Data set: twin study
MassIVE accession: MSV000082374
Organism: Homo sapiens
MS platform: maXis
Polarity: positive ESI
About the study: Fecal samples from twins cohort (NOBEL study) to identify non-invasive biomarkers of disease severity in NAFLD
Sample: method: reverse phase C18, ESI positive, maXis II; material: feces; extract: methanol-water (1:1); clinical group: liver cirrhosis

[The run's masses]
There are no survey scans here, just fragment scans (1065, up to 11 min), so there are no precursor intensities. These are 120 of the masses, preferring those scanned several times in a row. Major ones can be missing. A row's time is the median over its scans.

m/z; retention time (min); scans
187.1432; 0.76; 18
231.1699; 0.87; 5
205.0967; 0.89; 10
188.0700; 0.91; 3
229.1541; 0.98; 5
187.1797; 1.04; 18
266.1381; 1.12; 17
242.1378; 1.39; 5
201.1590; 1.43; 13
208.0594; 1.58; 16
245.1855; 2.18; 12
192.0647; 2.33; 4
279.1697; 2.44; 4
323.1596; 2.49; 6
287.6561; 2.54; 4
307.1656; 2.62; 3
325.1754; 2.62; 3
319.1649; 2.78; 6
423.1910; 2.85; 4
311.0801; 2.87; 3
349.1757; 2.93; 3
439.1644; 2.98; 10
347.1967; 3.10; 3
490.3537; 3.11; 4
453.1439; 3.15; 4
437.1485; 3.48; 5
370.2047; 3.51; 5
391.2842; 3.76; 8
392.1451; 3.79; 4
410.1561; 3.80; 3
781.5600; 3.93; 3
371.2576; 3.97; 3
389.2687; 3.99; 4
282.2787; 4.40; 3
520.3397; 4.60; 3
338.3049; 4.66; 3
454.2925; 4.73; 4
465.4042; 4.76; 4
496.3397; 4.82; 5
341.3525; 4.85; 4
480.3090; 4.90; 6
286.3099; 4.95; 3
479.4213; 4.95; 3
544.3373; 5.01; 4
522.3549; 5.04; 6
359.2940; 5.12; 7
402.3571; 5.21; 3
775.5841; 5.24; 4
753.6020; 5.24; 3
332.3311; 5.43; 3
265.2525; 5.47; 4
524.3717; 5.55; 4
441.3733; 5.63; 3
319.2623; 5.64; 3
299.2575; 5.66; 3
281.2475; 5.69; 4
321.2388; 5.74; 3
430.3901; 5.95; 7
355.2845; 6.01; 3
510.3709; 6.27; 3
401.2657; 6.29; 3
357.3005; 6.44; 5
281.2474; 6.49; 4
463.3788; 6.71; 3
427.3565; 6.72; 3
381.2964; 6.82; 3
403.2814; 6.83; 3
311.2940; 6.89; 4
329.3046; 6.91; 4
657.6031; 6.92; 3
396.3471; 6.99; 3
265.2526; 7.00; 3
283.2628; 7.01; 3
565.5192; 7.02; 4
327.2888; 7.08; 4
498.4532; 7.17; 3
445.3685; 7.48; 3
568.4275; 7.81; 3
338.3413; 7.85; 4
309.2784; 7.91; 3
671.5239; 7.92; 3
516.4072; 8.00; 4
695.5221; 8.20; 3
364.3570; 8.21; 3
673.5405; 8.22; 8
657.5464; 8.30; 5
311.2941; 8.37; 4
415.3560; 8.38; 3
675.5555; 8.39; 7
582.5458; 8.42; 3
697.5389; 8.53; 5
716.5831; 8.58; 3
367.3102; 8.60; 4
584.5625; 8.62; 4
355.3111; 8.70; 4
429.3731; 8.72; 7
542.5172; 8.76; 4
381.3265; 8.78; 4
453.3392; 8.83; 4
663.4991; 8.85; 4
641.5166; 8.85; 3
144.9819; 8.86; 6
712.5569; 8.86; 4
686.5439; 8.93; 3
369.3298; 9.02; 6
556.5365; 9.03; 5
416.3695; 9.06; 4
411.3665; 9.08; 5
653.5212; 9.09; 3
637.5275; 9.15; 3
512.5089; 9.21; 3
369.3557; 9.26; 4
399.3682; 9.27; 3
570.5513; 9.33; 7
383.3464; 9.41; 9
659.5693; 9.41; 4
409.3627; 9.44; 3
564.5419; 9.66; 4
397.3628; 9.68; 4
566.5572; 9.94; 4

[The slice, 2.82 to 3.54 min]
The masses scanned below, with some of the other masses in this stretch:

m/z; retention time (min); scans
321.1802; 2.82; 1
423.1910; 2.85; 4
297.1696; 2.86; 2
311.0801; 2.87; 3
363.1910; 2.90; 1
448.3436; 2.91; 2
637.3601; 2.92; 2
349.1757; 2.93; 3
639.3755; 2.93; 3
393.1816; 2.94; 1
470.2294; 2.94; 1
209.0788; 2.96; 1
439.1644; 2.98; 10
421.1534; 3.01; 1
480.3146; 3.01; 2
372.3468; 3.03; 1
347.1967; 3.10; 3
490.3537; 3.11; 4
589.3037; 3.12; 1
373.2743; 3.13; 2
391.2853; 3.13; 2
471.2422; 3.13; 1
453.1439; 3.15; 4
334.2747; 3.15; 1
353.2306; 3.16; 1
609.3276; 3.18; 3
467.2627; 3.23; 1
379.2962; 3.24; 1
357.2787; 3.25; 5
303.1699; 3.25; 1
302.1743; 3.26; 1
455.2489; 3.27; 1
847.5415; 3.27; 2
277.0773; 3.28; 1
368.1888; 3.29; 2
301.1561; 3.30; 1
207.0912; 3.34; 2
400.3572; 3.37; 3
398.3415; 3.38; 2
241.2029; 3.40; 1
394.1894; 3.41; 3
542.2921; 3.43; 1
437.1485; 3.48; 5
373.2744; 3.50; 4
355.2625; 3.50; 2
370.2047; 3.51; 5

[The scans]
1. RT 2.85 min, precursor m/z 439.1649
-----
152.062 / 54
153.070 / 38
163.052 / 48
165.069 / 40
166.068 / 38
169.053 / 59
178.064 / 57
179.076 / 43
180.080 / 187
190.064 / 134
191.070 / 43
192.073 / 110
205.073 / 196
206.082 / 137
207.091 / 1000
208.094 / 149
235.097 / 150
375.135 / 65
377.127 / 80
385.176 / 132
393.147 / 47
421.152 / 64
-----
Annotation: Tentatively CC(O)CCc1nc(Cl)c(CO)n1Cc1ccc(-c2ccccc2-c2nn[nH]n2)cc1 or a related isomer (C22H23ClN6O2, [M+H]+). Likely class: Azoles.
Peaks: 421.152 C22H22ClN6O+ loss of H2O; 385.176 C22H21N6O+; 206.082 C14H10N2+•; 205.073 C8H14ClN2O2+; 190.064 C14H8N+; 180.080 C13H10N+; 178.064 C13H8N+; 165.069 C13H9+; 163.052 C7H12ClO2+
Candidates for C22H23ClN6O2 [M+H]+, with the chance of each: 0.11 CC(O)CCc1nc(Cl)c(CO)n1Cc1ccc(-c2ccccc2-c2nn[nH]n2)cc1; 0.06 CCCC(O)c1nc(Cl)c(CO)n1Cc1ccc(-c2ccccc2-c2nn[nH]n2)cc1; 0.83 none of these

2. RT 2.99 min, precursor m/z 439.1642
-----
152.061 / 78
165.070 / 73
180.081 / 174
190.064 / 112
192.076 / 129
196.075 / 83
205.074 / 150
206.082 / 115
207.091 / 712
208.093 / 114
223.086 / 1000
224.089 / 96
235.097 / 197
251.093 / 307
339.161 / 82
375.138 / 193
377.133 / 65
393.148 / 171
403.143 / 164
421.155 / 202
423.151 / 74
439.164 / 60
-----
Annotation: Likely formula C22H23ClN6O2 ([M+H]+, ion C22H24ClN6O2+).
Peaks: 439.164 C22H24ClN6O2+ (precursor); 251.093 C13H16ClN2O+ loss of C9H8N4O; 206.082 C14H10N2+•; 205.074 C14H9N2+; 196.075 C13H10NO+; 190.064 C14H8N+
Candidates for C22H23ClN6O2 [M+H]+, with the chance of each: 0.11 CCCC(O)c1nc(Cl)c(CO)n1Cc1ccc(-c2ccccc2-c2nn[nH]n2)cc1; 0.04 CCCCc1nc(Cl)c(CO)n1Cc1ccc(-c2ccccc2-c2nnnn2O)cc1; 0.85 none of these

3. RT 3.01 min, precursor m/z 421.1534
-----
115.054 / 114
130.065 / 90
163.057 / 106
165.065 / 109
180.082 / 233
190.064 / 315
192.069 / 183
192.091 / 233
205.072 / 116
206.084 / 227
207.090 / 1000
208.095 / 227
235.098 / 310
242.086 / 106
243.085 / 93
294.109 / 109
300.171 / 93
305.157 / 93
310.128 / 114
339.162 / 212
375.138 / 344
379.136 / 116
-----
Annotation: Tentatively Losartan Carboxaldehyde, CCCCc1nc(Cl)c(C=O)n1Cc1ccc(-c2ccccc2-c2nn[nH]n2)cc1 (C22H21ClN6O, [M+H]+).
Peaks: 294.109 C13H17ClN5O+ loss of C9H5N; 235.098 C13H16ClN2+ loss of C9H6N4O; 207.090 C14H11N2+; 206.084 C13H15Cl+•; 192.069 C12H13Cl+•; 190.064 C14H8N+; 130.065 C9H8N+
Candidates for C22H21ClN6O [M+H]+, with the chance of each: 0.58 Losartan Carboxaldehyde, CCCCc1nc(Cl)c(C=O)n1Cc1ccc(-c2ccccc2-c2nn[nH]n2)cc1; 0.07 CCCCc1nc(Cl)c(C=O)n1Cc1cccc(-c2ccccc2-c2nn[nH]n2)c1; 0.06 CCCCc1nc(Cl)c(C=O)n1Cc1ccc(-c2ccccc2)c(-c2nn[nH]n2)c1; 0.29 none of these

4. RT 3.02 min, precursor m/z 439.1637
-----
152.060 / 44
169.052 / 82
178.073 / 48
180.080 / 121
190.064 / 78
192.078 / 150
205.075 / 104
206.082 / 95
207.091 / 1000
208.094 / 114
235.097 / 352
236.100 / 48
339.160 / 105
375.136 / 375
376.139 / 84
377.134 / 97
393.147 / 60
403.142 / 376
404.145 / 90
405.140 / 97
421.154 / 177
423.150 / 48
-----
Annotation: Likely formula C22H23ClN6O2 ([M+H]+, ion C22H24ClN6O2+).
Peaks: 403.142 C22H20ClN6+ loss of 2 H2O; 207.091 C14H11N2+; 205.075 C14H9N2+; 190.064 C14H8N+; 180.080 C13H10N+; 178.073 C6H13ClN3O+; 169.052 C8H10ClN2+
Candidates for C22H23ClN6O2 [M+H]+, with the chance of each: 0.19 CC(O)CCc1nc(Cl)c(CO)n1Cc1ccc(-c2ccccc2-c2nn[nH]n2)cc1; 0.15 CCCC(O)c1nc(Cl)c(CO)n1Cc1ccc(-c2ccccc2-c2nn[nH]n2)cc1; 0.66 none of these

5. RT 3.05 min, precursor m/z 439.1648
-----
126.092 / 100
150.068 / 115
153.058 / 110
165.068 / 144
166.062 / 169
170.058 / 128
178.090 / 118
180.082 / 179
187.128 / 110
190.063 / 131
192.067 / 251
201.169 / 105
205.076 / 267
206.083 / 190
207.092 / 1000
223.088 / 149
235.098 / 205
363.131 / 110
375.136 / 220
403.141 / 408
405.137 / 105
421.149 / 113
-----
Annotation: Likely formula C22H23ClN6O2 ([M+H]+, ion C22H24ClN6O2+).
Peaks: 421.149 C22H22ClN6O+ loss of H2O; 403.141 C22H20ClN6+ loss of 2 H2O; 363.131 C16H20ClN6O2+ loss of C6H4; 223.088 C13H16ClO+; 207.092 C13H16Cl+; 206.083 C14H10N2+•; 192.067 C13H8N2+•; 190.063 C14H8N+; 187.128 C6H15N6O+; 170.058 C11H8NO+; 166.062 C6H13ClNO2+; 165.068 C13H9+
Candidates for C22H23ClN6O2 [M+H]+, with the chance of each: 0.23 CCCC(O)c1nc(Cl)c(CO)n1Cc1ccc(-c2ccccc2-c2nn[nH]n2)cc1; 0.16 CCCCc1nc(Cl)c(C(O)O)n1Cc1ccc(-c2ccccc2-c2nn[nH]n2)cc1; 0.11 CCCCc1nc(Cl)c(COO)n1Cc1ccc(-c2ccccc2-c2nn[nH]n2)cc1; 0.08 CC(O)CCc1nc(Cl)c(CO)n1Cc1ccc(-c2ccccc2-c2nn[nH]n2)cc1; 0.42 none of these

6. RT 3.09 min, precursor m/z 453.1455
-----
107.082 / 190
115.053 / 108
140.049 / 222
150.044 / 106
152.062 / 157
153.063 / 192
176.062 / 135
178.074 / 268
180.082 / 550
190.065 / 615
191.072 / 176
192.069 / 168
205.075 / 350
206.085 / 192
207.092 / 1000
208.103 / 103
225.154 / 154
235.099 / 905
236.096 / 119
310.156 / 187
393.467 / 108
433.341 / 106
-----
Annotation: Likely formula C22H21ClN6O3 ([M+H]+, ion C22H22ClN6O3+). A better scan would help confirm this.
Peaks: 235.099 C13H16ClN2+; 207.092 C13H16Cl+; 206.085 C13H15Cl+•; 205.075 C14H9N2+; 191.072 C14H9N+•; 190.065 C14H8N+; 176.062 C14H8+•; 140.049 C10H6N+; 115.053 C9H7+

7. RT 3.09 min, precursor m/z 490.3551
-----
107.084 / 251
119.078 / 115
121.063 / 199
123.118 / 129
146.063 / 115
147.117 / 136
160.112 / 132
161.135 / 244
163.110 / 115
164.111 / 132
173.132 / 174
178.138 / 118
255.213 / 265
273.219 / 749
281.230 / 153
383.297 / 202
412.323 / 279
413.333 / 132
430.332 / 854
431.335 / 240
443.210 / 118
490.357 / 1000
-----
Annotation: Losses from the precursor: C2H4O2 to 430.332. By mass alone: 173.132 C13H17+, 160.112 C11H14N+, 107.084 C8H11+.

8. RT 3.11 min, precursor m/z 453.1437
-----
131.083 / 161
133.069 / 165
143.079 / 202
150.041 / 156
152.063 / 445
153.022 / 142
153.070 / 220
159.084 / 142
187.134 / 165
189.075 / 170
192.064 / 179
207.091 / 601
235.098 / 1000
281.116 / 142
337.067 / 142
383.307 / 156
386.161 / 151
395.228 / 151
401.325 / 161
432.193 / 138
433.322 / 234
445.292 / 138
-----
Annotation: The ion is C22H22ClN6O3+. A better scan would help confirm this.

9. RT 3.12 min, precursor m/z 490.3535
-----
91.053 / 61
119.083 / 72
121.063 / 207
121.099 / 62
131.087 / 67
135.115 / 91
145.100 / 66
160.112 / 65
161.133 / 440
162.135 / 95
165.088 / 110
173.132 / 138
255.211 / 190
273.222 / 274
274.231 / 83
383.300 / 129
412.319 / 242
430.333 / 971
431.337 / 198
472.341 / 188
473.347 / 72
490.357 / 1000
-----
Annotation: Losses from the precursor: H2O to 472.341. By mass alone: 173.132 C13H17+, 160.112 C11H14N+, 145.100 C11H13+, 135.115 C10H15+, 91.053 C7H7+.

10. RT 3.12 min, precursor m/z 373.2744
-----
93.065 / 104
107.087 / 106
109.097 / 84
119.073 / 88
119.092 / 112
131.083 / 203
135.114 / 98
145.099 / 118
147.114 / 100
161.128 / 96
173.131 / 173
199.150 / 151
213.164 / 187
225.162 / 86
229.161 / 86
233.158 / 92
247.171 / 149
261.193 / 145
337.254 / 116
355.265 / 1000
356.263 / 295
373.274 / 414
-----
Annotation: Tentative composition C24H37O3+.

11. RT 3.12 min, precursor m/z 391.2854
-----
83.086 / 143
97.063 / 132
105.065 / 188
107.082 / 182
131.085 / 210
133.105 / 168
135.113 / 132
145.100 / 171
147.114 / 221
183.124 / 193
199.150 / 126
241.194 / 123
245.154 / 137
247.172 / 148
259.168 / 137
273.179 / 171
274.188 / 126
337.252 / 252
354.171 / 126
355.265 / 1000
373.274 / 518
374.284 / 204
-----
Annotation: Tentative composition C24H39O4+.

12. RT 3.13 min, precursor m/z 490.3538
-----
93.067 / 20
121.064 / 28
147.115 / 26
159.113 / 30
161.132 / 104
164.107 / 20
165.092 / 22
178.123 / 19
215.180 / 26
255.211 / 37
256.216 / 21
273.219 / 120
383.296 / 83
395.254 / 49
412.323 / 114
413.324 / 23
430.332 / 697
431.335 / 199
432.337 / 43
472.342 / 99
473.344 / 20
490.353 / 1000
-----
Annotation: Losses from the precursor: H2O to 472.342, C2H4O2 to 430.332. By mass alone: 161.132 C12H17+.

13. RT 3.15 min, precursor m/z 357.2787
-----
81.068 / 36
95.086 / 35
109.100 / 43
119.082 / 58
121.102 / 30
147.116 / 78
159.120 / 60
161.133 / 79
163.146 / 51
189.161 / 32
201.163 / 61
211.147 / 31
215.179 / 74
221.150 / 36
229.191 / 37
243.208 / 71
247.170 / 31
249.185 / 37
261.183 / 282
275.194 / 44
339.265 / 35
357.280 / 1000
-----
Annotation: Tentative formulas, best first: C24H37O2+ 0.91. If C24H37O2+: assigned ions: 339.265 C24H35O+, 261.183 C17H25O2+, 243.208 C18H27+, 211.147 C16H19+, 201.163 C15H21+, 163.146 C12H19+, 147.116 C11H15+, 109.100 C8H13+, 81.068 C6H9+.

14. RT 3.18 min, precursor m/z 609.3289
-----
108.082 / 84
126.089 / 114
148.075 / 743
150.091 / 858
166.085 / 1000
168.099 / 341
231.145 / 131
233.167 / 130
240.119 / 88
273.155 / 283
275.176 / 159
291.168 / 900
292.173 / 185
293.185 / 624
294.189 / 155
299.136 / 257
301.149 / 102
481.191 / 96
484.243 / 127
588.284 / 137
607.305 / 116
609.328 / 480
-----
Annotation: Likely formula C33H44N4O7 ([M+H]+, ion C33H45N4O7+).
Peaks: 609.328 C33H45N4O7+ (precursor); 481.191 C26H29N2O7+ loss of C7H16N2; 301.149 C12H21N4O5+; 299.136 C17H19N2O3+; 293.185 C16H25N2O3+; 291.168 C16H23N2O3+; 275.176 C21H23+; 273.155 C11H21N4O4+; 168.099 C7H12N4O+•; 166.085 C9H12NO2+; 150.091 C9H12NO+; 148.075 C9H10NO+

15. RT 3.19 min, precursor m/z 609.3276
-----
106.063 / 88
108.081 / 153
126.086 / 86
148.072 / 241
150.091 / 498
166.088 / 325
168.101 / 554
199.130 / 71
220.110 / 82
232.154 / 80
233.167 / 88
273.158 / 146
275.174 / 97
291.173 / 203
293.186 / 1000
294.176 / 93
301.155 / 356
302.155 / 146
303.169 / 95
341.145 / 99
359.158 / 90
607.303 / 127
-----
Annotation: Likely formula C33H44N4O7 ([M+H]+, ion C33H45N4O7+). A better scan would help confirm this.
Peaks: 359.158 C19H23N2O5+; 303.169 C17H23N2O3+; 301.155 C20H19N3+•; 293.186 C19H23N3+•; 291.173 C21H23O+; 275.174 C16H23N2O2+; 273.158 C16H21N2O2+; 232.154 C11H22NO4+; 220.110 C16H14N+; 168.101 C9H14NO2+
Candidates for C33H44N4O7 [M+H]+, with the chance of each: 0.22 CCC1=C(C)C(Cc2[nH]c(Cc3[nH]c(CC4NC(=O)C(C)=C4CCO)c(C)c3CCC(=O)O)c(CCC(=O)O)c2C)NC1=O; 0.03 CC=C1C(=O)NC(Cc2[nH]c(Cc3[nH]c(=CC4NC(=O)C(C)C4CC)c(=CO)c3CCC(=O)O)c(CCC(=O)O)c2C)C1C; 0.03 CCC1C(=O)NC(Cc2[nH]c(Cc3[nH]c(C=C4NC(=O)C(C)C4CC)c(C)c3CCC(=O)O)c(CCC(=O)O)c2C)C1=CO; 0.72 none of these

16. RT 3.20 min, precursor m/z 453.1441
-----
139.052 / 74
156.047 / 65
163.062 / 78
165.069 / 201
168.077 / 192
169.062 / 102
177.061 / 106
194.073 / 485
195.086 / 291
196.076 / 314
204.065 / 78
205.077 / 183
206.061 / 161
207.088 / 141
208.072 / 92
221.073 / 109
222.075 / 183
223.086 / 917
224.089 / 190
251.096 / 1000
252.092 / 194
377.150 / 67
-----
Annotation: The ion is C22H22ClN6O3+.
Peaks: 221.073 C13H14ClO+; 208.072 C8H15ClNO3+; 205.077 C13H14Cl+; 204.065 C11H10NO3+; 196.076 C10H13ClN2+•; 195.086 C8H11N4O2+; 194.073 C11H13ClN+; 169.062 C6H14ClO3+; 165.069 C13H9+; 163.062 C6H12ClN2O+; 139.052 C5H12ClO2+

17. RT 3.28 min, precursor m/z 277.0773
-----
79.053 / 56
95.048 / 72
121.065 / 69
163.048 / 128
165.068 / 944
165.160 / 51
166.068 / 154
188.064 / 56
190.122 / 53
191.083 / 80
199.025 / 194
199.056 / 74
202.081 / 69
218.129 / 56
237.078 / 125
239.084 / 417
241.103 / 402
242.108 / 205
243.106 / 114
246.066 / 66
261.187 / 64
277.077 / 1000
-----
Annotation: By mass alone: 121.065 C8H9O+, 79.053 C6H7+.

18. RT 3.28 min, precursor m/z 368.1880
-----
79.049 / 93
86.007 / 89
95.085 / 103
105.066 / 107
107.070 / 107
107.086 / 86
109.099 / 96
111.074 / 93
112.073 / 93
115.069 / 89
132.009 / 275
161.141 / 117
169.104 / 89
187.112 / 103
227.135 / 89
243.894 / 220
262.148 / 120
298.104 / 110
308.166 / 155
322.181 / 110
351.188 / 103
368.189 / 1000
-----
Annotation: Losses from the precursor: CH2O2 to 322.181, C2H4O2 to 308.166. By mass alone: 107.070 C4H11O3+, 95.085 C7H11+.

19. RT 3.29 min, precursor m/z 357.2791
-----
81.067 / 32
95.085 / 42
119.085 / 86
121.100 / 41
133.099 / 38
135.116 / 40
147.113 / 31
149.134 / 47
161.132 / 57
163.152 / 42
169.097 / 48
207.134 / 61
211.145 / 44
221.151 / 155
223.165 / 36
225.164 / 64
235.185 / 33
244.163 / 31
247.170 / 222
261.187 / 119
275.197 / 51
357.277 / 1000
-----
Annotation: Tentative composition C24H37O2+.

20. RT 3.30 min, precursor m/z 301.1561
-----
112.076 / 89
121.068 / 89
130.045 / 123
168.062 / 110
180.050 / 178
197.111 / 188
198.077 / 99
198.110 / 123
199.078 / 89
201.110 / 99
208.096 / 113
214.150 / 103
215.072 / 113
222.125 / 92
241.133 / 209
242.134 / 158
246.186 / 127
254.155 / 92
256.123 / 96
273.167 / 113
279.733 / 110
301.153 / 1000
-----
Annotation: Tentative composition C17H21N2O3+. A better scan would help confirm this.

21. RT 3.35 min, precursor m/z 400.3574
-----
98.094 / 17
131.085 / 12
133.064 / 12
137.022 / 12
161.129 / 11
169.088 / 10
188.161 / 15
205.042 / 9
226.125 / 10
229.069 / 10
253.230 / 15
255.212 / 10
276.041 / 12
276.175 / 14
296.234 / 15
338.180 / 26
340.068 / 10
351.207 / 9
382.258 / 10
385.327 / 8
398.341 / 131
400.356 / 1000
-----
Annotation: Tentative composition C27H46NO+. A better scan would help confirm this.

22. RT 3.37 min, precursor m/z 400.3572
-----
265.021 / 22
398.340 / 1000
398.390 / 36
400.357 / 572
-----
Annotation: Tentative composition C27H46NO+. A better scan would help confirm this.

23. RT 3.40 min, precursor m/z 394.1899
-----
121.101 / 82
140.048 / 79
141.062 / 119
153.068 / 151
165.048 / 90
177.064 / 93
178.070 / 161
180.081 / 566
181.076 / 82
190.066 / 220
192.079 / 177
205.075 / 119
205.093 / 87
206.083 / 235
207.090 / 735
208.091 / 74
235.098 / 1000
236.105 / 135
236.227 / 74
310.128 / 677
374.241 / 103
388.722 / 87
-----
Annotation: By mass alone: 121.101 C9H13+.

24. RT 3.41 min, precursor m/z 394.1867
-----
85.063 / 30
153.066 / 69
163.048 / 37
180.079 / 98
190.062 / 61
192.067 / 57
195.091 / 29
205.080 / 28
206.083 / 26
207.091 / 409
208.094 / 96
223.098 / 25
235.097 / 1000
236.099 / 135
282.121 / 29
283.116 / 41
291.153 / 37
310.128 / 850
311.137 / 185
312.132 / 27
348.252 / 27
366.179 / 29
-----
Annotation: Likely formula C21H23N5O3 ([M+H]+, ion C21H24N5O3+). Likely class: Carboxylic acids and derivatives.
Peaks: 311.137 C18H19N2O3+ loss of C3H5N3; 310.128 C16H16N5O2+ loss of C5H8O; 283.116 C15H15N4O2+ loss of C6H9NO; 235.097 C14H11N4+ loss of C7H13NO3; 207.091 C14H11N2+ loss of C7H13N3O3; 180.079 C13H10N+; 153.066 C7H9N2O2+
Candidates for C21H23N5O3 [M+H]+, with the chance of each: 0.49 CCCCC(=O)N(CC(=O)O)Cc1ccc(-c2ccccc2-c2nn[nH]n2)cc1; 0.04 CCCCC(=O)OCC(=O)NCc1ccc(-c2ccccc2-c2nn[nH]n2)cc1; 0.47 none of these

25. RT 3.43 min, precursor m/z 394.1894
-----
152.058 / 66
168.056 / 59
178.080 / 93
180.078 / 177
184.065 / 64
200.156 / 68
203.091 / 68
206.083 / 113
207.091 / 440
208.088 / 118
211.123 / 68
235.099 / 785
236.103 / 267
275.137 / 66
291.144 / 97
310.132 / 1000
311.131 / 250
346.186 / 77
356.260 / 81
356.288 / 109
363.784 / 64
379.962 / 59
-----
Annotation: Likely formula C21H23N5O3 ([M+H]+, ion C21H24N5O3+).

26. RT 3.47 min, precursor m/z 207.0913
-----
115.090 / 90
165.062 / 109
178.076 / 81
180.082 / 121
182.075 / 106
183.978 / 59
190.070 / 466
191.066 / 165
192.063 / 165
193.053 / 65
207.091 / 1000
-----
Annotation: The ion is C14H11N2+. A better scan would help confirm this.

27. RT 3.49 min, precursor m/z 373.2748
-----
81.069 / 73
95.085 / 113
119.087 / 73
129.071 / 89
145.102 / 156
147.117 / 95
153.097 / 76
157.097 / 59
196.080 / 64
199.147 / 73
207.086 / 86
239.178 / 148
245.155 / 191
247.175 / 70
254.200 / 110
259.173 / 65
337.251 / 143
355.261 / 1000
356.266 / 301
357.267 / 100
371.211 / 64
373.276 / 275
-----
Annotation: Tentative composition C24H37O3+.
Peaks: 355.261 C24H35O2+ loss of H2O; 337.251 C24H33O+ loss of 2 H2O; 254.200 C19H26+•; 239.178 C18H23+ loss of C6H14O3; 199.147 C15H19+ loss of C9H18O3; 147.117 C11H15+; 95.085 C7H11+; 81.069 C6H9+

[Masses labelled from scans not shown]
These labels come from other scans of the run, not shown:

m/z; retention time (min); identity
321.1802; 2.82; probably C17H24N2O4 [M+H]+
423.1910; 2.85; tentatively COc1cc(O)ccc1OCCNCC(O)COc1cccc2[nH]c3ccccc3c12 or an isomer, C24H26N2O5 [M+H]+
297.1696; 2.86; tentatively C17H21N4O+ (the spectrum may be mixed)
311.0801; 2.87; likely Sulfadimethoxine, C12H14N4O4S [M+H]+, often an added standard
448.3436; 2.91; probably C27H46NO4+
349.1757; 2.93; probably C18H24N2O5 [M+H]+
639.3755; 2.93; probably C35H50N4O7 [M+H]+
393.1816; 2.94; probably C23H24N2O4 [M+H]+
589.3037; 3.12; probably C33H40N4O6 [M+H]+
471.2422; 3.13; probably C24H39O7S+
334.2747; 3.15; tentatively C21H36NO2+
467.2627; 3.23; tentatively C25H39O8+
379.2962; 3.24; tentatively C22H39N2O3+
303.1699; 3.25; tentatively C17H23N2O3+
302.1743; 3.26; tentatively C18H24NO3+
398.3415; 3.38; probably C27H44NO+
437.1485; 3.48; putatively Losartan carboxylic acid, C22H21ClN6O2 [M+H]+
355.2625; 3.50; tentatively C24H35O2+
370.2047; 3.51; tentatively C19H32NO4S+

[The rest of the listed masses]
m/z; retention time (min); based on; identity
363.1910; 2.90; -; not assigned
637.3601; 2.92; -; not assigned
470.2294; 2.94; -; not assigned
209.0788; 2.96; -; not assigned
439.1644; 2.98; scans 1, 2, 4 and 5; tentatively CC(O)CCc1nc(Cl)c(CO)n1Cc1ccc(-c2ccccc2-c2nn[nH]n2)cc1 or an isomer, C22H23ClN6O2 [M+H]+
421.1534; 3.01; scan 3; tentatively Losartan Carboxaldehyde, C22H21ClN6O [M+H]+
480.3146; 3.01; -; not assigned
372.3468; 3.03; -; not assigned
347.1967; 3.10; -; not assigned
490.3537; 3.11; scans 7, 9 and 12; not assigned
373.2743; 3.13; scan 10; tentatively C24H37O3+
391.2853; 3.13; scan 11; tentatively C24H39O4+
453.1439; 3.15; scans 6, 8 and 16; probably C22H21ClN6O3 [M+H]+
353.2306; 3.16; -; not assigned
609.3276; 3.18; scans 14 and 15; probably C33H44N4O7 [M+H]+
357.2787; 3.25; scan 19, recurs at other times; tentatively C24H37O2+ (perhaps background, or a peak's tail)
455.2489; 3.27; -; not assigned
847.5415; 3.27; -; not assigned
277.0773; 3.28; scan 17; not assigned
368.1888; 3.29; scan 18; not assigned
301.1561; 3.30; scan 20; tentatively C17H21N2O3+
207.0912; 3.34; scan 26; probably C14H11N2+
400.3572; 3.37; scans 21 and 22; tentatively C27H46NO+
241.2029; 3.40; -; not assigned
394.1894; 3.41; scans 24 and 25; probably C21H23N5O3 [M+H]+
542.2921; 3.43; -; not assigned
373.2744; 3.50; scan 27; tentatively C24H37O3+